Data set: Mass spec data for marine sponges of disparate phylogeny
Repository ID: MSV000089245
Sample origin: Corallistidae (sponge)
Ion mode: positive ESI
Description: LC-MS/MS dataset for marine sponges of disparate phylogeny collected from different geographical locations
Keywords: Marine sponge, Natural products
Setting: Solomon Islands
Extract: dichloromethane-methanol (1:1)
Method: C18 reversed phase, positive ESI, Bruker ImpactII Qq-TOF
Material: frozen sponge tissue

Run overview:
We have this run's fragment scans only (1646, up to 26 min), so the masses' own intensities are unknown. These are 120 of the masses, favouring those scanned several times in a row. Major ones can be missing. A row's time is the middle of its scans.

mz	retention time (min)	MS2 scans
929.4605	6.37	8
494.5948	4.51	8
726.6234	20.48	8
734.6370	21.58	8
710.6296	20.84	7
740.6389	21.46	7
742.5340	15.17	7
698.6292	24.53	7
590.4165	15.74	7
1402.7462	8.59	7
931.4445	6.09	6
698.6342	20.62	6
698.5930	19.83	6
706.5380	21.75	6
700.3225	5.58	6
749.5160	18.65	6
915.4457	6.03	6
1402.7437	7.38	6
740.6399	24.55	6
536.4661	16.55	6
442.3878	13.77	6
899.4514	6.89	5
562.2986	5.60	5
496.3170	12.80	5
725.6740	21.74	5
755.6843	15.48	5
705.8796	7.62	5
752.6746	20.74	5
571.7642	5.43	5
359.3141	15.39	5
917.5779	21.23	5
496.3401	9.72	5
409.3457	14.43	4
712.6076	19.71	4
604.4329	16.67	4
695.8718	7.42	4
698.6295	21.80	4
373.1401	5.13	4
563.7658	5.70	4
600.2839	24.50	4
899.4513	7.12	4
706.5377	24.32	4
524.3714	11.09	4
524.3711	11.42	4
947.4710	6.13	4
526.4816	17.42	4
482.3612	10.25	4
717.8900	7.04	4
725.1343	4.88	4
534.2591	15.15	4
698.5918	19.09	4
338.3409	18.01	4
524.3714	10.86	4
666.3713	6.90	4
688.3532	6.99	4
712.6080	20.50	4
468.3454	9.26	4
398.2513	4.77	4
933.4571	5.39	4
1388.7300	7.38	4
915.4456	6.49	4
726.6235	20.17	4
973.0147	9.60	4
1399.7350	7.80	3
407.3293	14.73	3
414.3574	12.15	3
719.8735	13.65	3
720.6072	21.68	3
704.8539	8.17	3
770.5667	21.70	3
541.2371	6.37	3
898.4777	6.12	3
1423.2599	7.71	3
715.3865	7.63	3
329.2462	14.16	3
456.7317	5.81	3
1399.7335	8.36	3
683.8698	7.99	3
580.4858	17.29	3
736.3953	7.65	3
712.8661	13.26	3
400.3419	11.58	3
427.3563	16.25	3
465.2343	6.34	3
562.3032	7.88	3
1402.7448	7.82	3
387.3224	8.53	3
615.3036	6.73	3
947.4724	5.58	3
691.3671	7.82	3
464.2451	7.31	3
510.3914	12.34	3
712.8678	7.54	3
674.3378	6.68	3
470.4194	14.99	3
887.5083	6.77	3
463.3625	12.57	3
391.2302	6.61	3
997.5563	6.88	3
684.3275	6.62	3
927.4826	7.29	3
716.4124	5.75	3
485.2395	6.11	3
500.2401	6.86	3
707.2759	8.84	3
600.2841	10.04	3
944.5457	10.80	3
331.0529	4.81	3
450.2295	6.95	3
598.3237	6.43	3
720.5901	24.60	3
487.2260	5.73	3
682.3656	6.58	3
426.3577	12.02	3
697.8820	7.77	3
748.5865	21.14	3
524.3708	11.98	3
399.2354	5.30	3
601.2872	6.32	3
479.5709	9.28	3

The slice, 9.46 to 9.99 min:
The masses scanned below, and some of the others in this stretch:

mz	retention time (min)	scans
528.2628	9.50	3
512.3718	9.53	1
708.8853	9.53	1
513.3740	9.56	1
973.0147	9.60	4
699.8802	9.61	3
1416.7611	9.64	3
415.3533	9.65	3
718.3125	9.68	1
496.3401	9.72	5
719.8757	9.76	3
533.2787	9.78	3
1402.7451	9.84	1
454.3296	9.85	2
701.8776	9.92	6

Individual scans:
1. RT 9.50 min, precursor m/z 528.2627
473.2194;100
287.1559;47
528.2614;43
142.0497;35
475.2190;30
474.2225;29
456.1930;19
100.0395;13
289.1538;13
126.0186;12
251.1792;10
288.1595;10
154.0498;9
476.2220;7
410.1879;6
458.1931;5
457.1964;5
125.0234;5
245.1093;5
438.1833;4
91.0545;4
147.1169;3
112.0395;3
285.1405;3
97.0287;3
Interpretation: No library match. No formula scored well. Low-mass fragments fit 126.0186 C5H4NO3+, 100.0395 C4H6NO2+.

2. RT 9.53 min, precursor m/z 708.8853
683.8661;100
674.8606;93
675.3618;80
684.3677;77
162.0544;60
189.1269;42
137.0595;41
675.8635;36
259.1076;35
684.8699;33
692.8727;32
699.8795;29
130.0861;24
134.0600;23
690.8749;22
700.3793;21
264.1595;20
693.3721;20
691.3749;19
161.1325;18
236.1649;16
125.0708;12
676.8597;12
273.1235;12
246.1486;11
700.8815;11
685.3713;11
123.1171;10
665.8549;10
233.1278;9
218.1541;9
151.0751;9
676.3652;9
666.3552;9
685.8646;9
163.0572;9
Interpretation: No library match. No formula scored well. Losses from the precursor: H2O to 690.8749, CH4O to 676.8597. Low-mass fragments fit 123.1171 C9H15+.

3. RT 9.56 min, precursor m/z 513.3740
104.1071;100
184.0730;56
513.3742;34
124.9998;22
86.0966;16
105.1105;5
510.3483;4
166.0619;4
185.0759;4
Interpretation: Ion C25H55NO7P+, likely [M+H]+ of C25H54NO7P; structure open. Class: Glycerophospholipids. What was isolated is the M+1 isotope of that ion.

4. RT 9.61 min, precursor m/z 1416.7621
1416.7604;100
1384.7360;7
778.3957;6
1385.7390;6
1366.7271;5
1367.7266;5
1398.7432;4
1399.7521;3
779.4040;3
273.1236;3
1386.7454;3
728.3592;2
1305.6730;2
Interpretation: [M+H]+ of C66H105N13O21; a weak lead is CCC(C)C=C(C)C=CC(O)C(C)(O)C(=O)NCC(=O)NC(C(=O)NC(C(=O)NC(C(=O)NC1C(=O)NC(COC)C(=O)NCC(=O)NC(C)C(=O)N(C)C(C(C)O)C(=O)NC(C(OC)c2ccc(O)cc2)C(=O)N2CCCCC2C(=O)OC1C(C)C)C(C)C(C)C(N)=O)C(C)N)C(C)O or something close to it. Class: Peptidomimetics.
Peak assignments:
m/z 1416.7604 C66H106N13O21+ precursor
m/z 1398.7432 C66H104N13O20+ (H2O lost)
m/z 1384.7360 C65H102N13O20+ (CH4O lost)

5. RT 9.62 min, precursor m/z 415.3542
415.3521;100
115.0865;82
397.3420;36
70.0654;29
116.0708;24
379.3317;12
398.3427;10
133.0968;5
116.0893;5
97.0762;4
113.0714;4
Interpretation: Ion C23H47N2O4+, likely [M+H]+ of C23H46N2O4; structure open. Class: Carboxylic acids and derivatives.
Peak assignments:
m/z 415.3521 C23H47N2O4+ precursor
m/z 397.3420 C23H45N2O3+ (H2O lost)
m/z 379.3317 C23H43N2O2+ (2 H2O lost)
m/z 133.0968 C5H13N2O2+
m/z 116.0708 C5H10NO2+
m/z 115.0865 C5H11N2O+
m/z 113.0714 C5H9N2O+
m/z 97.0762 C5H9N2+
m/z 70.0654 C4H8N+
Ranked candidates for C23H46N2O4 [M+H]+:
0.26 3-hydroxyoctadecanoyl ornithine, CCCCCCCCCCCCCCCC(O)CC(=O)NC(CCCN)C(=O)O
0.06 CCCCCCC(O)CCCCCCCCCCC(=O)NC(CCCN)C(=O)O (in silico)
0.68 other

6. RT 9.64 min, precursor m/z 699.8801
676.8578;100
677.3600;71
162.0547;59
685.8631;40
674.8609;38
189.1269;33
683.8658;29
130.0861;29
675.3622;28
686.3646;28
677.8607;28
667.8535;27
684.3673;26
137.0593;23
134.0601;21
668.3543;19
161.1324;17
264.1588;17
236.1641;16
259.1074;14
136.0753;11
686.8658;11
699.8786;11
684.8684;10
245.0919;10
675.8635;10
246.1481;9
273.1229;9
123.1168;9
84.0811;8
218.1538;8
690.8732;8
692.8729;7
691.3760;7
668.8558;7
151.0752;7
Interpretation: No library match. No formula scored well. Losses from the precursor: CH4O to 667.8535. Low-mass fragments fit 123.1168 C9H15+, 84.0811 C5H10N+.

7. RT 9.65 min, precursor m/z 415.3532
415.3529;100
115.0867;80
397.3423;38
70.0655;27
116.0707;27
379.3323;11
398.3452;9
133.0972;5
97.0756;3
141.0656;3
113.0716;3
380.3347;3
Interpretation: Ion C23H47N2O4+, likely [M+H]+ of C23H46N2O4; structure open. Class: Carboxylic acids and derivatives.
Peak assignments:
m/z 415.3529 C23H47N2O4+ precursor
m/z 397.3423 C23H45N2O3+ (H2O lost)
m/z 379.3323 C23H43N2O2+ (2 H2O lost)
m/z 133.0972 C5H13N2O2+
m/z 116.0707 C5H10NO2+
m/z 115.0867 C5H11N2O+
m/z 70.0655 C4H8N+
Ranked candidates for C23H46N2O4 [M+H]+:
0.26 3-hydroxyoctadecanoyl ornithine, CCCCCCCCCCCCCCCC(O)CC(=O)NC(CCCN)C(=O)O
0.06 CCCCCCC(O)CCCCCCCCCCC(=O)NC(CCCN)C(=O)O (in silico)
0.68 other

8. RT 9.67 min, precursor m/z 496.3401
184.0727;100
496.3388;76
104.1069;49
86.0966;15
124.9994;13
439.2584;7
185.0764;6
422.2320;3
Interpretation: [M+H]+ of LPC 16:0, C24H50NO7P (rule-based lipid annotation). The spectrum gives chain length, not branching or attachment site.
Peak assignments:
m/z 496.3388 C24H51NO7P+ precursor
m/z 124.9994 C2H6O4P+
m/z 104.1069 C5H14NO+
m/z 86.0966 C5H12N+

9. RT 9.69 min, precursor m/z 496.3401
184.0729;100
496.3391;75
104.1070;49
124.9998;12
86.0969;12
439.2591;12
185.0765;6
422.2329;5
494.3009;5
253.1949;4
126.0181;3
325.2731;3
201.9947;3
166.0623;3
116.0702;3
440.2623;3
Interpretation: Fragments are those of a lysophosphatidylcholine. Mass fits LPC 16:0, C24H50NO7P, as [M+H]+. Branching and the place of the chain on the backbone are not determined.
Peak assignments:
m/z 496.3391 C24H51NO7P+ precursor
m/z 253.1949 C19H25+
m/z 124.9998 C2H6O4P+
m/z 104.1070 C5H14NO+
m/z 86.0969 C5H12N+

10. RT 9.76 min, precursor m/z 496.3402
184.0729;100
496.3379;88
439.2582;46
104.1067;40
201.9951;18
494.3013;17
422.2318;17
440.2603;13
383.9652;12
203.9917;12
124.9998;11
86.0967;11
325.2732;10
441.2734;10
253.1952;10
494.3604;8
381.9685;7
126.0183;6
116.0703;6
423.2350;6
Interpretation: Level 3: LPC 16:0 | C24H50NO7P | [M+H]+.
Peak assignments:
m/z 496.3379 C24H51NO7P+ precursor
m/z 325.2732 C20H37O3+
m/z 253.1952 C19H25+
m/z 126.0183 C5H4NO3+
m/z 124.9998 C2H6O4P+
m/z 116.0703 C5H10NO2+
m/z 104.1067 C5H14NO+
m/z 86.0967 C5H12N+

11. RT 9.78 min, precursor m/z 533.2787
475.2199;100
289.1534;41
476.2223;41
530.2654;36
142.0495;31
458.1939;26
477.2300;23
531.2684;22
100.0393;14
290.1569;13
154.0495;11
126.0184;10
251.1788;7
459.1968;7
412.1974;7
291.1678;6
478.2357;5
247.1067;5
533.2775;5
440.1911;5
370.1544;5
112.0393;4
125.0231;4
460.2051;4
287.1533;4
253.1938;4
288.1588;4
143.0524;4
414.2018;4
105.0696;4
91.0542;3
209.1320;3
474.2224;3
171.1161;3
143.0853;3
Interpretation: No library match. No formula scored well. Low-mass fragments fit 126.0184 C5H4NO3+, 100.0393 C4H6NO2+.

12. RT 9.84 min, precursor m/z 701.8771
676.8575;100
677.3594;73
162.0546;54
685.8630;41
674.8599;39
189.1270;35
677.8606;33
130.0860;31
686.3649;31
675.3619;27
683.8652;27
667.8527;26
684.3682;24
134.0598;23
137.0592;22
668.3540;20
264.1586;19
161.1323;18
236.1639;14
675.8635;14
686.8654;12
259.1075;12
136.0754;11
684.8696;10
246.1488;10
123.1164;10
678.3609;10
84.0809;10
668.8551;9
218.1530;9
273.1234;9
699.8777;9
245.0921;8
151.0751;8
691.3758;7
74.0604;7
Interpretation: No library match. No formula scored well. Losses from the precursor: H2O to 683.8652, HCN to 674.8599. Low-mass fragments fit 161.1323 C12H17+, 123.1164 C9H15+, 84.0809 C5H10N+, 74.0604 C3H8NO+.

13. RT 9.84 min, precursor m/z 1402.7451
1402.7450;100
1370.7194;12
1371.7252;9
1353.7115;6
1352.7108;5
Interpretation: [M+H]+ of C65H103N13O21; a weak lead is papuamide B, CCC(C)C=C(C)C=CC(O)C(C)(O)C(=O)NCC(=O)NC(C(=O)NC(C(=O)NC(C(=O)NC1C(=O)NC(COC)C(=O)NCC(=O)NC(C)C(=O)NC(C(C)O)C(=O)NC(C(OC)c2ccc(O)cc2)C(=O)N2CCCCC2C(=O)OC1C(C)C)C(C)C(C)C(N)=O)C(C)N)C(C)O or something close to it. Class: Peptidomimetics.
Peak assignments:
m/z 1402.7450 C65H104N13O21+ precursor
m/z 1370.7194 C64H100N13O20+ (CH4O lost)
Ranked candidates for C65H103N13O21 [M+H]+:
0.28 papuamide B, CCC(C)C=C(C)C=CC(O)C(C)(O)C(=O)NCC(=O)NC(C(=O)NC(C(=O)NC(C(=O)NC1C(=O)NC(COC)C(=O)NCC(=O)NC(C)C(=O)NC(C(C)O)C(=O)NC(C(OC)c2ccc(O)cc2)C(=O)N2CCCCC2C(=O)OC1C(C)C)C(C)C(C)C(N)=O)C(C)N)C(C)O
0.06 CCC(C)C=C(C)C=CC(O)C(C)(O)C(=O)NCC(=O)NC(C(=O)NC(C(=O)NC(C(=O)NC1C(=O)NC(COC)C(=O)NCC(=O)NC(C)C(=O)NC(C(C)O)C(=O)NC(Cc2ccc(O)c(OC)c2)C(=O)N2CCCCC2C(=O)OC1C(C)C)C(C)C(C)C(N)=O)C(C)N)C(C)O
0.66 other

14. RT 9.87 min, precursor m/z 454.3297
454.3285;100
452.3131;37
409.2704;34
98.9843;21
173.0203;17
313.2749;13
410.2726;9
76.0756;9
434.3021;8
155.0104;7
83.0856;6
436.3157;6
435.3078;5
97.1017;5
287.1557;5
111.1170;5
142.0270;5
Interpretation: Best ion formula, uncertain: C29H44NO3+. A better scan would help confirm this.

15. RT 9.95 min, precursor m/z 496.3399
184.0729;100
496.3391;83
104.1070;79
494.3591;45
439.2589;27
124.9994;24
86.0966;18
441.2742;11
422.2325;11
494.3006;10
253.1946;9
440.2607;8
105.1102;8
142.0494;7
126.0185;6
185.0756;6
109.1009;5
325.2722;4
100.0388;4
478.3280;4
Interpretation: LPC 16:0, C24H50NO7P, [M+H]+; lysophosphatidylcholine by its class-specific fragments. Branching and the place of the chain on the backbone are not determined.
Peak assignments:
m/z 496.3391 C24H51NO7P+ precursor
m/z 253.1946 C19H25+
m/z 142.0494 C6H8NO3+
m/z 126.0185 C5H4NO3+
m/z 124.9994 C2H6O4P+
m/z 109.1009 C8H13+
m/z 104.1070 C5H14NO+
m/z 86.0966 C5H12N+

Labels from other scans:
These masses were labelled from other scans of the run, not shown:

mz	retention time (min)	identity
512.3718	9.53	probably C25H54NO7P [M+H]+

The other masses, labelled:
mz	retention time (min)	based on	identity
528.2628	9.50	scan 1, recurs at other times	unlabelled (perhaps background, or a peak's tail)
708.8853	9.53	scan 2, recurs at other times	unlabelled (perhaps background, or a peak's tail)
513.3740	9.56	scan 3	perhaps an isotope peak of C25H55NO7P+
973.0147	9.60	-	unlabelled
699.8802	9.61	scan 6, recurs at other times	unlabelled (perhaps background, or a peak's tail)
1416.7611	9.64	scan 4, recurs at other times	tentatively CCC(C)C=C(C)C=CC(O)C(C)(O)C(=O)NCC(=O)NC(C(=O)NC(C(=O)NC(C(=O)NC1C(=O)NC(COC)C(=O)NCC(=O)NC(C)C(=O)N(C)C(C(C)O)C(=O)NC(C(OC)c2ccc(O)cc2)C(=O)N2CCCCC2C(=O)OC1C(C)C)C(C)C(C)C(N)=O)C(C)N)C(C)O or an isomer, C66H105N13O21 [M+H]+ (perhaps background, or a peak's tail)
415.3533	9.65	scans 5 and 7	probably C23H46N2O4 [M+H]+
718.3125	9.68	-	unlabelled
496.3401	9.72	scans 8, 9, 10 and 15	LPC 16:0, C24H50NO7P [M+H]+
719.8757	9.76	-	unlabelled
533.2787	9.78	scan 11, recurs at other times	unlabelled (perhaps background, or a peak's tail)
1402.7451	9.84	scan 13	tentatively papuamide B or an isomer, C65H103N13O21 [M+H]+
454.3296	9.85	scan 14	tentatively C29H44NO3+
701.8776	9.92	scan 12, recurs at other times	unlabelled (perhaps background, or a peak's tail)